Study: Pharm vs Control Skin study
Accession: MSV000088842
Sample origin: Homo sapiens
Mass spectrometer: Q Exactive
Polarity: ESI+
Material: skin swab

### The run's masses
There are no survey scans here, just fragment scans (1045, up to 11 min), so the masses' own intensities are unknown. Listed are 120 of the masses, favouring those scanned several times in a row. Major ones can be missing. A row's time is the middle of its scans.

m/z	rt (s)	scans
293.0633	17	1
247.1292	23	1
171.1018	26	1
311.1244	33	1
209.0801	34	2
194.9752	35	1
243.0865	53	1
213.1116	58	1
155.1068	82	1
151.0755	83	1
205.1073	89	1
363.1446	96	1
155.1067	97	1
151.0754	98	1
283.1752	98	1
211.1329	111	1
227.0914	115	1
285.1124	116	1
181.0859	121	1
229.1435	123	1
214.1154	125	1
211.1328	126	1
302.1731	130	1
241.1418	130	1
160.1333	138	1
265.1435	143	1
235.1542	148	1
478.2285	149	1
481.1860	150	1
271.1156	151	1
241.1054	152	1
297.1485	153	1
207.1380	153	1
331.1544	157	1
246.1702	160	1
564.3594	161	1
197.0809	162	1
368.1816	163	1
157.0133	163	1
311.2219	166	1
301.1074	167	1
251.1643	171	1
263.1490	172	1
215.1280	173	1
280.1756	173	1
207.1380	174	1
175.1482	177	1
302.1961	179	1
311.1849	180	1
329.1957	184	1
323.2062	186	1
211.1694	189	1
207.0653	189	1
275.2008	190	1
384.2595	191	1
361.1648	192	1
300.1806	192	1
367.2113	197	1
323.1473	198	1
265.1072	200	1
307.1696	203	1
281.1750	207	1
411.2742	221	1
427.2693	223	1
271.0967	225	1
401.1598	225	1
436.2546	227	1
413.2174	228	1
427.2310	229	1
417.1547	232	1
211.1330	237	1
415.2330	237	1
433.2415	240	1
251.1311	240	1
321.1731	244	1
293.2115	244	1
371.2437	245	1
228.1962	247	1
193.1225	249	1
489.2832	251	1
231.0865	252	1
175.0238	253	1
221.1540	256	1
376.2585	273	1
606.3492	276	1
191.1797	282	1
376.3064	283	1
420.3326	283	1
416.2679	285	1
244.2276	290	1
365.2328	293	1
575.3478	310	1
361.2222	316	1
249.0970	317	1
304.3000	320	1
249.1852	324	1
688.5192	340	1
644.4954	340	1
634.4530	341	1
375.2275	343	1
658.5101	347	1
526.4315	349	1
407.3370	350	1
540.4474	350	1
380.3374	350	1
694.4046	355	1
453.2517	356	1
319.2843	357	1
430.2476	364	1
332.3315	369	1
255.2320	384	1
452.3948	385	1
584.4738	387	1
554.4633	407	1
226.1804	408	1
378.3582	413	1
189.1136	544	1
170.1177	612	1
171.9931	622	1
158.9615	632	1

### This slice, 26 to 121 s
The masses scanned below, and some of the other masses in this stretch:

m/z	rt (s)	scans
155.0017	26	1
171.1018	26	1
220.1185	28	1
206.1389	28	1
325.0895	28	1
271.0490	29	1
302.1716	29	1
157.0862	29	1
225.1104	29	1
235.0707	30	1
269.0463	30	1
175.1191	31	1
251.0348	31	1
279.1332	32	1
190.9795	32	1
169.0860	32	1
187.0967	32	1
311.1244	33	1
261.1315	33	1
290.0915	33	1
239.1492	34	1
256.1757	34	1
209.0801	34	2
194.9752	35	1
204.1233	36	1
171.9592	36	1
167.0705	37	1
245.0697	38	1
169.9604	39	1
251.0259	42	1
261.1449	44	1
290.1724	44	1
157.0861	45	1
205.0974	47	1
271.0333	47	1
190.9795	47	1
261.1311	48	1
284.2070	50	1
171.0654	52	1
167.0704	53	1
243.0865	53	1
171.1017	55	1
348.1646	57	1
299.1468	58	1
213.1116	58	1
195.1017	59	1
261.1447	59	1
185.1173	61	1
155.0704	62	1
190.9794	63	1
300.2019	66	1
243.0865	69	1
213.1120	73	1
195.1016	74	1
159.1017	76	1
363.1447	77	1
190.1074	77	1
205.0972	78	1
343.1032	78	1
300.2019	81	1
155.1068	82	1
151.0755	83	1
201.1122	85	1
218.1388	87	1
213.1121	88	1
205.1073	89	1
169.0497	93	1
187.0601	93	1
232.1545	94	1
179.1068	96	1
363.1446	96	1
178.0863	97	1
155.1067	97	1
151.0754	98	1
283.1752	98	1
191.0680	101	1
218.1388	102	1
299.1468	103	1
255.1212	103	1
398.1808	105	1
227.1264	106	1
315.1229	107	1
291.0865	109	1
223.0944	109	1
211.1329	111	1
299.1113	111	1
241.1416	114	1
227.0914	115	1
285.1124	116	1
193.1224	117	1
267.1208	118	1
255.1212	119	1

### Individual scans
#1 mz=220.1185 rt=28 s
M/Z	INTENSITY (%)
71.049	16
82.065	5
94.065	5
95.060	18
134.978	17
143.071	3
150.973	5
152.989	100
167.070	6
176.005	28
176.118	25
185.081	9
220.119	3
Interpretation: Tentative composition C9H18NO5+. This scan alone may not settle the call. Some main peaks are unassigned, so the spectrum may be mixed.

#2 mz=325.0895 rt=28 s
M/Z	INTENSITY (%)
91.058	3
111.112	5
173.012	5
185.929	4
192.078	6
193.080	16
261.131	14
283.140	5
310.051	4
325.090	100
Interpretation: The ion is C13H18NaO8+. Another ion of the same compound would help confirm this.

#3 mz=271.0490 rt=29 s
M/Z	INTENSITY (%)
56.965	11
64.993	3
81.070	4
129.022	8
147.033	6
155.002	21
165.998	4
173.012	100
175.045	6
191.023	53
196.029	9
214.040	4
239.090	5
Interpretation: Likely metal adduct ion. Confidence 0.67.

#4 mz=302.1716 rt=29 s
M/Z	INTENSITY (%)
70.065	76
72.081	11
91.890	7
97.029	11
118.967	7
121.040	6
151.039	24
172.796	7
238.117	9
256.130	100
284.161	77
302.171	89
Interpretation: Tentative formulas, best first: C13H24N3O5+ 0.89. Top candidate: [M+H]+ of C13H23N3O5. Under C13H24N3O5+: fragments: 284.161 C13H22N3O4+, 256.130 C11H18N3O4+, 151.039 C8H7O3+, 121.040 C6H5N2O+, 97.029 C5H5O2+, 72.081 C4H10N+, 70.065 C4H8N+. Neutral losses: H2O to 284.161, C2H6O to 256.130.

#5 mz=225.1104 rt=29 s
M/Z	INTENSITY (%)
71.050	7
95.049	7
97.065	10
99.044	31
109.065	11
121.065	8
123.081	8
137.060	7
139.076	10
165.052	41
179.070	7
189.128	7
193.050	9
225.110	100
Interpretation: By mass alone: 137.060 C8H9O2+, 109.065 C7H9O+, 99.044 C5H7O2+, 97.065 C6H9O+, 95.049 C6H7O+, 71.050 C4H7O+.

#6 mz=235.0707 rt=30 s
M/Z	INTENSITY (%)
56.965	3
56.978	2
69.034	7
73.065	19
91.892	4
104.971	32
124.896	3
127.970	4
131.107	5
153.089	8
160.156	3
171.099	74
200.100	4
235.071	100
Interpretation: Tentative formulas, best first: C7H17NaO5P+ 0.31. By mass alone: 73.065 C4H9O+, 69.034 C4H5O+.

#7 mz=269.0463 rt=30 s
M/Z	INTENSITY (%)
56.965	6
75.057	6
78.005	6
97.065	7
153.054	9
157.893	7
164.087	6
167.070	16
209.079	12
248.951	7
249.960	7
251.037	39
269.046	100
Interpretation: Neutral losses: H2O to 251.037. By mass alone: 167.070 C9H11O3+, 97.065 C6H9O+.

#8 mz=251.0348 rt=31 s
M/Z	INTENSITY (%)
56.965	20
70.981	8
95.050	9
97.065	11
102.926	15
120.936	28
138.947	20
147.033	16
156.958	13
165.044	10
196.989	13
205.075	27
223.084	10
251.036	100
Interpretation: By mass alone: 97.065 C6H9O+, 95.050 C6H7O+.

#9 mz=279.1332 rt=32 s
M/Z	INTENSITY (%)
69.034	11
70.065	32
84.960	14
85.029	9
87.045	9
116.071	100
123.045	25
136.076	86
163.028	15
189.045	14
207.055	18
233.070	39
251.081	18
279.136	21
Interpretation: Ion C14H19N2O4+, likely [M+H]+ of C14H18N2O4; structure open. This scan alone may not settle the call. Confidence 0.79.
Annotated peaks:
- 69.034: C4H5O+
- 70.065: C4H8N+
- 85.029: C4H5O2+
- 87.045: C4H7O2+
- 116.071: C5H10NO2+
- 123.045: C7H7O2+
- 136.076: C8H10NO+
- 279.136: C14H19N2O4+ precursor

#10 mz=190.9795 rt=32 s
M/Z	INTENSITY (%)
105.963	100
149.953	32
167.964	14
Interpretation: Likely inorganic or metal-containing ion. Confidence 0.80.

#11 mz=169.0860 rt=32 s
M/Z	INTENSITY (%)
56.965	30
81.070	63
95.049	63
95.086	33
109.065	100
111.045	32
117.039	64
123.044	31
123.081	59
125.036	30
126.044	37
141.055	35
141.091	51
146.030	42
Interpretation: Ion C9H13O3+, likely [M+H]+ of C9H12O3; structure open. Confidence 0.76.
Annotated peaks:
- 81.070: C6H9+ (C3H4O3 lost)
- 95.049: C6H7O+ (C3H6O2 lost)
- 95.086: C7H11+ (C2H2O3 lost)
- 109.065: C7H9O+ (C2H4O2 lost)
- 111.045: C6H7O2+ (C3H6O lost)
- 123.044: C7H7O2+ (C2H6O lost)
- 123.081: C8H11O+ (CH2O2 lost)
- 141.055: C7H9O3+ (C2H4 lost)
- 141.091: C8H13O2+ (CO lost)

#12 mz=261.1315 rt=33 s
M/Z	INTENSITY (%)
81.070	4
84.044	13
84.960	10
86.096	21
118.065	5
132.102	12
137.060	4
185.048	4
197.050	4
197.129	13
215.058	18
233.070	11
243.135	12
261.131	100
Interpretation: By mass alone: 132.102 C6H14NO2+, 118.065 C8H8N+, 86.096 C5H12N+, 84.044 C4H6NO+, 81.070 C6H9+. Commonly read as 86.096 (leucine or isoleucine immonium), 84.044 (glutamate or glutamine fragment), though other structures fit.

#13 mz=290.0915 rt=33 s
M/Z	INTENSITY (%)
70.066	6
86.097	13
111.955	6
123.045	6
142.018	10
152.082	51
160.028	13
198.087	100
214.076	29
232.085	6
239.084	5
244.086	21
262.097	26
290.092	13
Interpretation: Neutral losses: CO to 262.097, CH2O2 to 244.086. By mass alone: 152.082 C7H10N3O+, 86.097 C5H12N+.

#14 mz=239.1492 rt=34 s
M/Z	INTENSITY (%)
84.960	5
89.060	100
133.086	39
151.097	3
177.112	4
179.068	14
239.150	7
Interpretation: [M+H]+ of C10H22O6, probably pentaethylene glycol, OCCOCCOCCOCCOCCO. Confidence 0.84. Class: Organooxygen compounds.
Annotated peaks:
- 89.060: C4H9O2+ (piece *CCOCCO)
- 133.086: C6H13O3+ (piece *CCOCCOCCO)
- 239.150: C10H23O6+ precursor
Possible structures for C10H22O6 [M+H]+ (probability):
- pentaethylene glycol, OCCOCCOCCOCCOCCO, p=0.84
- something else, p=0.16

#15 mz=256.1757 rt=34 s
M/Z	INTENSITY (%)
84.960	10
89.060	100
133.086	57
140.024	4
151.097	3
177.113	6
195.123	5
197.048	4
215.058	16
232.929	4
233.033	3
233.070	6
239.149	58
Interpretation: Elutes with scan 14, and the two masses fit one molecule, C10H22O6, as [M+H]+ there and [M+NH4]+ here. [M+NH4]+ of C10H22O6, probably pentaethylene glycol, OCCOCCOCCOCCOCCO. Confidence 0.89. Class: Organooxygen compounds.
Annotated peaks:
- 89.060: C4H9O2+ (piece *CCOCCO)
- 133.086: C6H13O3+ (piece *CCOCCOCCO)
- 177.113: C8H17O4+ (piece *CCOCCOCCOCCO)
- 195.123: C8H19O5+ (piece *OCCOCCOCCOCCO)
- 239.149: C10H23O6+ (NH3 lost)
Possible structures for C10H22O6 [M+NH4]+ (probability):
- pentaethylene glycol, OCCOCCOCCOCCOCCO, p=0.89
- something else, p=0.11

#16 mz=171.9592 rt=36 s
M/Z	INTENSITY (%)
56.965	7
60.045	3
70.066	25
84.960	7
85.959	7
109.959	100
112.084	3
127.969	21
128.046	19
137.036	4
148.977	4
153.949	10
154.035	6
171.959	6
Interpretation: Likely inorganic or metal-containing ion. Confidence 0.80.

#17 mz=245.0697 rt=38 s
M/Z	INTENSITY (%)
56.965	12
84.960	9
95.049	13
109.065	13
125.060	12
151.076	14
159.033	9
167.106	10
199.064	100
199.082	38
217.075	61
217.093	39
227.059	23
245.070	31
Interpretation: Neutral losses: H2O to 227.059, CO to 217.075, CH2O2 to 199.064. By mass alone: 151.076 C9H11O2+, 125.060 C7H9O2+, 109.065 C7H9O+, 95.049 C6H7O+.

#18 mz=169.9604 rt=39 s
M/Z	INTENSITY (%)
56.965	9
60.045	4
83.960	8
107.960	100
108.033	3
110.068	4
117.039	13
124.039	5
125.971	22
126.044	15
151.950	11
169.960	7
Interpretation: Likely inorganic or metal-containing ion. Confidence 0.80.

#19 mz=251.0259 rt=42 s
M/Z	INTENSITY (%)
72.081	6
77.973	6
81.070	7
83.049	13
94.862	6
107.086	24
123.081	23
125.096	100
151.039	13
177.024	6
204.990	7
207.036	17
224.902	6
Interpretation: Neutral losses: CO2 to 207.036.

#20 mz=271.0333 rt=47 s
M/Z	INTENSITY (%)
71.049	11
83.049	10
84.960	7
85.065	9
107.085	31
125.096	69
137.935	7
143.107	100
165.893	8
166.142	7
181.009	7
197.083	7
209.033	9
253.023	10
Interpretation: Tentative formulas, best first: C12H16BrO2+ 0.23.

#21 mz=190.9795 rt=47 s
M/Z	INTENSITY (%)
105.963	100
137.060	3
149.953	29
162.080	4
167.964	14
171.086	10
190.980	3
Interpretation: Likely inorganic or metal-containing ion. Confidence 0.80.

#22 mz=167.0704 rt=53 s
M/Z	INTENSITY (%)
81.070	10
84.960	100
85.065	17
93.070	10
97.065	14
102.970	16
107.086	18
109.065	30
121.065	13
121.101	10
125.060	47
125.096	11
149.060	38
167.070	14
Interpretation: Ion C9H11O3+, likely [M+H]+ of C9H10O3; structure open. Confidence 0.84.
Annotated peaks:
- 81.070: C6H9+ (C3H2O3 lost)
- 85.065: C5H9O+ (C4H2O2 lost)
- 93.070: C7H9+ (C2H2O3 lost)
- 97.065: C6H9O+ (C3H2O2 lost)
- 109.065: C7H9O+ (C2H2O2 lost)
- 121.065: C8H9O+ (CH2O2 lost)
- 125.060: C7H9O2+ (C2H2O lost)
- 149.060: C9H9O2+ (H2O lost)
- 167.070: C9H11O3+ precursor
Possible structures for C9H10O3 [M+H]+ (probability):
- 3-phenyllactic acid, O=C(O)C(O)Cc1ccccc1, p=0.06
- 3-[5-(hydroxymethyl)furan-2-yl]-2-methylprop-2-enal, CC(C=O)=Cc1ccc(CO)o1, p=0.04
- something else, p=0.90

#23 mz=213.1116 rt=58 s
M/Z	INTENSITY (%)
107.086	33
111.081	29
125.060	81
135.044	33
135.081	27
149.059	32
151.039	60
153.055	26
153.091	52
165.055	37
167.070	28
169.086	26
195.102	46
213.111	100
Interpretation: Neutral losses: H2O to 195.102, C2H6O to 167.070, C2H4O2 to 153.091. By mass alone: 169.086 C9H13O3+, 153.055 C8H9O3+, 135.081 C9H11O+, 125.060 C7H9O2+, 111.081 C7H11O+, 107.086 C8H11+.

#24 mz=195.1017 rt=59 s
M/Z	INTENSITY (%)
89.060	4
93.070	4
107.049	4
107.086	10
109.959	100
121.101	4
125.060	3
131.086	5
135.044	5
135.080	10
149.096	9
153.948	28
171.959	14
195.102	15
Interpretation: Ion C11H15O3+, likely [M+H]+ of C11H14O3; structure open. Some main peaks are unassigned, so the spectrum may be mixed.

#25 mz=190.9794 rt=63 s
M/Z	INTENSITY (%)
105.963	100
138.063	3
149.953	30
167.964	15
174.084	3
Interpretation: Likely inorganic or metal-containing ion. Confidence 0.80.

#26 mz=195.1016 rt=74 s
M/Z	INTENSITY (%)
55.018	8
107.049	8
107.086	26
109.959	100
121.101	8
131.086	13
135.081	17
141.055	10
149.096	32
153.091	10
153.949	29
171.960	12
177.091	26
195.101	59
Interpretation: Ion C11H15O3+, likely [M+H]+ of C11H14O3; structure open.

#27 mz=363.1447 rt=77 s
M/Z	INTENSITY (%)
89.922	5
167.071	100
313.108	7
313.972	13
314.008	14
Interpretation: Ion C19H23O7+, likely [M+H]+ of C19H22O7; structure open. This scan alone may not settle the call. Confidence 0.87.
Annotated peaks:
- 167.071: C9H11O3+
- 313.108: C18H17O5+

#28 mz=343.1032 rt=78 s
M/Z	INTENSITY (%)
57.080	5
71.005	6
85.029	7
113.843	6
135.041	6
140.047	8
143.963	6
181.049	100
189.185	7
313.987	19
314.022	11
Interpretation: Tentative composition C15H19O9+. This scan alone may not settle the call. Confidence 0.72.
Annotated peaks:
- 85.029: C4H5O2+
- 181.049: C9H9O4+

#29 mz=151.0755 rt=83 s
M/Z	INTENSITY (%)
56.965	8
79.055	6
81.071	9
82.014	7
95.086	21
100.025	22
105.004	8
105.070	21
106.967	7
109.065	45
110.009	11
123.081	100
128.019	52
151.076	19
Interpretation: The ion is C9H11O2+. This scan alone may not settle the call. Confidence 0.94.
Annotated peaks:
- 79.055: C6H7+ (C3H4O2 lost)
- 81.071: C6H9+ (C3H2O2 lost)
- 95.086: C7H11+ (C2O2 lost)
- 105.070: C8H9+ (CH2O2 lost)
- 109.065: C7H9O+ (C2H2O lost)
- 123.081: C8H11O+ (CO lost)
- 151.076: C9H11O2+ precursor

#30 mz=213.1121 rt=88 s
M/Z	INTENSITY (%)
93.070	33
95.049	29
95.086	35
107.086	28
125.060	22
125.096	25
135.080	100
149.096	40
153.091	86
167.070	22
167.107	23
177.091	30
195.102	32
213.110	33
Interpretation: The ion is C11H17O4+. This scan alone may not settle the call. Confidence 0.98.
Annotated peaks:
- 93.070: C7H9+
- 95.049: C6H7O+
- 95.086: C7H11+
- 107.086: C8H11+
- 125.060: C7H9O2+ (C4H8O2 lost)
- 125.096: C8H13O+ (C3H4O3 lost)
- 135.080: C9H11O+ (C2H6O3 lost)
- 149.096: C10H13O+ (CH2O2 + H2O lost)
- 153.091: C9H13O2+ (C2H4O2 lost)
- 167.070: C9H11O3+ (C2H6O lost)
- 167.107: C10H15O2+ (CH2O2 lost)
- 177.091: C11H13O2+ (2 H2O lost)
- 195.102: C11H15O3+ (H2O lost)
- 213.110: C11H17O4+ precursor

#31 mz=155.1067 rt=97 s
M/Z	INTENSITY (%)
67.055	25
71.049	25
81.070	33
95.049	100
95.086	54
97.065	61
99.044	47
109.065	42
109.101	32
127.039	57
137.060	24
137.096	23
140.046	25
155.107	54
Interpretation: Ion C9H15O2+, likely [M+H]+ of C9H14O2; structure open. Confidence 0.83.
Annotated peaks:
- 67.055: C5H7+ (C4H8O2 lost)
- 71.049: C4H7O+ (C5H8O lost)
- 81.070: C6H9+ (C3H6O2 lost)
- 95.049: C6H7O+ (C3H8O lost)
- 95.086: C7H11+ (C2H4O2 lost)
- 97.065: C6H9O+ (C3H6O lost)
- 99.044: C5H7O2+ (C4H8 lost)
- 109.065: C7H9O+ (C2H6O lost)
- 109.101: C8H13+ (CH2O2 lost)
- 137.096: C9H13O+ (H2O lost)
- 155.107: C9H15O2+ precursor

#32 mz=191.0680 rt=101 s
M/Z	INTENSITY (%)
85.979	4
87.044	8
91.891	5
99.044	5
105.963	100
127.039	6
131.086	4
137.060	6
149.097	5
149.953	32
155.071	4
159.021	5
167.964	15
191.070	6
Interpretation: The ion is C9H12NaO3+. Another ion of the same compound would help confirm this. Some main peaks are unassigned, so the spectrum may be mixed.

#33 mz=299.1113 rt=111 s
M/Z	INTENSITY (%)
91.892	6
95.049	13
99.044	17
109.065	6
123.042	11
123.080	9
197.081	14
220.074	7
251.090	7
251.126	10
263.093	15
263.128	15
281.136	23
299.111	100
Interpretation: By mass alone: 123.080 C8H11O+, 109.065 C7H9O+, 99.044 C5H7O2+, 95.049 C6H7O+.

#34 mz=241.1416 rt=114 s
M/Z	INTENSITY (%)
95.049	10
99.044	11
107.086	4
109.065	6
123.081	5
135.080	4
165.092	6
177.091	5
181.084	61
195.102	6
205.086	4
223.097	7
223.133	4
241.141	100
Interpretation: By mass alone: 135.080 C9H11O+, 123.081 C8H11O+, 109.065 C7H9O+, 99.044 C5H7O2+, 95.049 C6H7O+.

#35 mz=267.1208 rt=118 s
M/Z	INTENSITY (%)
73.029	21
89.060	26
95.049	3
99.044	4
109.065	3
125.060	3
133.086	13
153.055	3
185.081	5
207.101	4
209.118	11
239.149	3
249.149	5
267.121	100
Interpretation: Tentative composition C12H20NaO5+. This scan alone may not settle the call. Confidence 0.67.
Annotated peaks:
- 73.029: C3H5O2+
- 89.060: C4H9O2+
- 95.049: C6H7O+
- 99.044: C5H7O2+
- 109.065: C7H9O+
- 125.060: C7H9O2+
- 133.086: C6H13O3+
- 153.055: C8H9O3+
- 185.081: C9H13O4+ (C3H7NaO lost)
- 209.118: C12H17O3+
- 267.121: C12H20NaO5+ precursor

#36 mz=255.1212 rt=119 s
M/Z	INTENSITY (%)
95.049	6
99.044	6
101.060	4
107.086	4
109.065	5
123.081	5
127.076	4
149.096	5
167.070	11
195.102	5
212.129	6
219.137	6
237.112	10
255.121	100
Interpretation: Neutral losses: H2O to 237.112. By mass alone: 149.096 C10H13O+, 127.076 C7H11O2+, 123.081 C8H11O+, 109.065 C7H9O+, 107.086 C8H11+, 101.060 C5H9O2+, 99.044 C5H7O2+, 95.049 C6H7O+.

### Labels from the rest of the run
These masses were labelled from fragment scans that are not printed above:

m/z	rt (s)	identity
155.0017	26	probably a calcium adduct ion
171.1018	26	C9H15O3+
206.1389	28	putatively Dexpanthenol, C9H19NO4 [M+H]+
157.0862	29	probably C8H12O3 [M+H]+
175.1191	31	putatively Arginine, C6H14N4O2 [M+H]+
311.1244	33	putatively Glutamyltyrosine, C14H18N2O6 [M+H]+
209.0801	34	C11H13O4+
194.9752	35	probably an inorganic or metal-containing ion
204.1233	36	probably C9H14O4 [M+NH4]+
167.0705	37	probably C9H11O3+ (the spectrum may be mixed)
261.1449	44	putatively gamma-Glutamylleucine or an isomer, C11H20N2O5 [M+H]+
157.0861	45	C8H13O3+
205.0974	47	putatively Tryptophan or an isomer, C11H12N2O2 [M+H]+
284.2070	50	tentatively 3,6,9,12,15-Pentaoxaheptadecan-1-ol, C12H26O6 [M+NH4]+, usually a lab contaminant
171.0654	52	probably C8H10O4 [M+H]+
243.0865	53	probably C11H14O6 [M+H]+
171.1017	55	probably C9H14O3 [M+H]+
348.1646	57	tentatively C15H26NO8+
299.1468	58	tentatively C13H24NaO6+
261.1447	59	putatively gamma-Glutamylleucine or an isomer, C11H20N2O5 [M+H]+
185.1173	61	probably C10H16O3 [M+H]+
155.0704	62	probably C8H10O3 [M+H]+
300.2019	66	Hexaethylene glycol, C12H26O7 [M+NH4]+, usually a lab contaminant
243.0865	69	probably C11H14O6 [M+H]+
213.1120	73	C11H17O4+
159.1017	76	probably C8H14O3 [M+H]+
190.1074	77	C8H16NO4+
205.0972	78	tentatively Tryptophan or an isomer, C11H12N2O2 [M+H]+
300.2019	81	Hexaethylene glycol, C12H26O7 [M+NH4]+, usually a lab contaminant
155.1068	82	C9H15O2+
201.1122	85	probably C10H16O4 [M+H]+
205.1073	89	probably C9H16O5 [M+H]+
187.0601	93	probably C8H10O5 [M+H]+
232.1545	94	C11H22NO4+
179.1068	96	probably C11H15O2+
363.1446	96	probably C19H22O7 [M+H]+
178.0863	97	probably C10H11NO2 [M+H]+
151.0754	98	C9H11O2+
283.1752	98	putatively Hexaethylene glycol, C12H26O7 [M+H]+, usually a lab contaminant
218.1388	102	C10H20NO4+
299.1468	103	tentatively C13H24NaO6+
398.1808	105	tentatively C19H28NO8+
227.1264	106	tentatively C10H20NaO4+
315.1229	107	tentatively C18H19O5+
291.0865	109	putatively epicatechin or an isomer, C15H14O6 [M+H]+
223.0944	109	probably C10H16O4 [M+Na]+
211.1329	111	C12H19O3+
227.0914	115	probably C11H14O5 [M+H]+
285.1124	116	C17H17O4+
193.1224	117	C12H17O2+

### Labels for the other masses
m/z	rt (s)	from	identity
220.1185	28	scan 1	tentatively C9H18NO5+ (the spectrum may be mixed)
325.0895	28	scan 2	probably C13H18NaO8+
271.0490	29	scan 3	probably a metal adduct ion
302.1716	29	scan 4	unassigned
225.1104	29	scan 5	unassigned
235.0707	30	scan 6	unassigned
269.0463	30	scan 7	unassigned
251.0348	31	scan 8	unassigned
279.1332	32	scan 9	probably C14H18N2O4 [M+H]+
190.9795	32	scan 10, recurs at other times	probably an inorganic or metal-containing ion (perhaps background, or a peak's tail)
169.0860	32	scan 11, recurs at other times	probably C9H12O3 [M+H]+ (perhaps background, or a peak's tail)
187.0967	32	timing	probably [M+H]+ of the molecule that gives 204.1233 (C9H14O4)
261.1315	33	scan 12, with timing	probably [M+Na]+ of the molecule that gives 239.1492 (likely pentaethylene glycol), usually a lab contaminant
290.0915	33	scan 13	unassigned
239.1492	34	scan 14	likely pentaethylene glycol, C10H22O6 [M+H]+, usually a lab contaminant
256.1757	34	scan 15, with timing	probably [M+NH4]+ of the molecule that gives 239.1492 (likely pentaethylene glycol), usually a lab contaminant
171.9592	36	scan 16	probably an inorganic or metal-containing ion
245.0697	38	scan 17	unassigned
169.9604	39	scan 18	probably an inorganic or metal-containing ion
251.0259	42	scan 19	unassigned
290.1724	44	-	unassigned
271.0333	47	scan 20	unassigned
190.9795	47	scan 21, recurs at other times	probably an inorganic or metal-containing ion (perhaps background, or a peak's tail)
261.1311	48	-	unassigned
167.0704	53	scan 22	probably C9H10O3 [M+H]+
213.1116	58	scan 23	unassigned
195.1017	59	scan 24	probably C11H14O3 [M+H]+ (the spectrum may be mixed)
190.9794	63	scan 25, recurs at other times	probably an inorganic or metal-containing ion (perhaps background, or a peak's tail)
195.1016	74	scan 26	probably C11H14O3 [M+H]+
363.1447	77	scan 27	probably C19H22O7 [M+H]+
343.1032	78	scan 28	tentatively C15H19O9+
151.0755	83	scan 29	probably C9H11O2+
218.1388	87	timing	probably [M+NH4]+ of the molecule that gives 201.1122 (C10H16O4)
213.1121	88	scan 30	probably C11H17O4+
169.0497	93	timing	probably [M+H-H2O]+ of the molecule that gives 187.0601 (C8H10O5)
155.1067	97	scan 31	probably C9H14O2 [M+H]+
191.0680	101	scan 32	probably C9H12NaO3+ (the spectrum may be mixed)
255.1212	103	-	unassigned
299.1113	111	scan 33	unassigned
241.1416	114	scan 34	unassigned
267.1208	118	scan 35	tentatively C12H20NaO5+
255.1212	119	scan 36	unassigned

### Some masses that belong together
- At 34 s, 3 masses probably come from one molecule, likely pentaethylene glycol (C10H22O6), usually a lab contaminant: 239.1492 [M+H]+, 261.1315 [M+Na]+ and 256.1757 [M+NH4]+.
- At 36 s, 2 masses probably come from one molecule, C9H14O4: 204.1233 [M+NH4]+ and 187.0967 [M+H]+.
- At 85 s, 2 masses probably come from one molecule, C10H16O4: 201.1122 [M+H]+ and 218.1388 [M+NH4]+.
- At 93 s, 2 masses probably come from one molecule, C8H10O5: 187.0601 [M+H]+ and 169.0497 [M+H-H2O]+.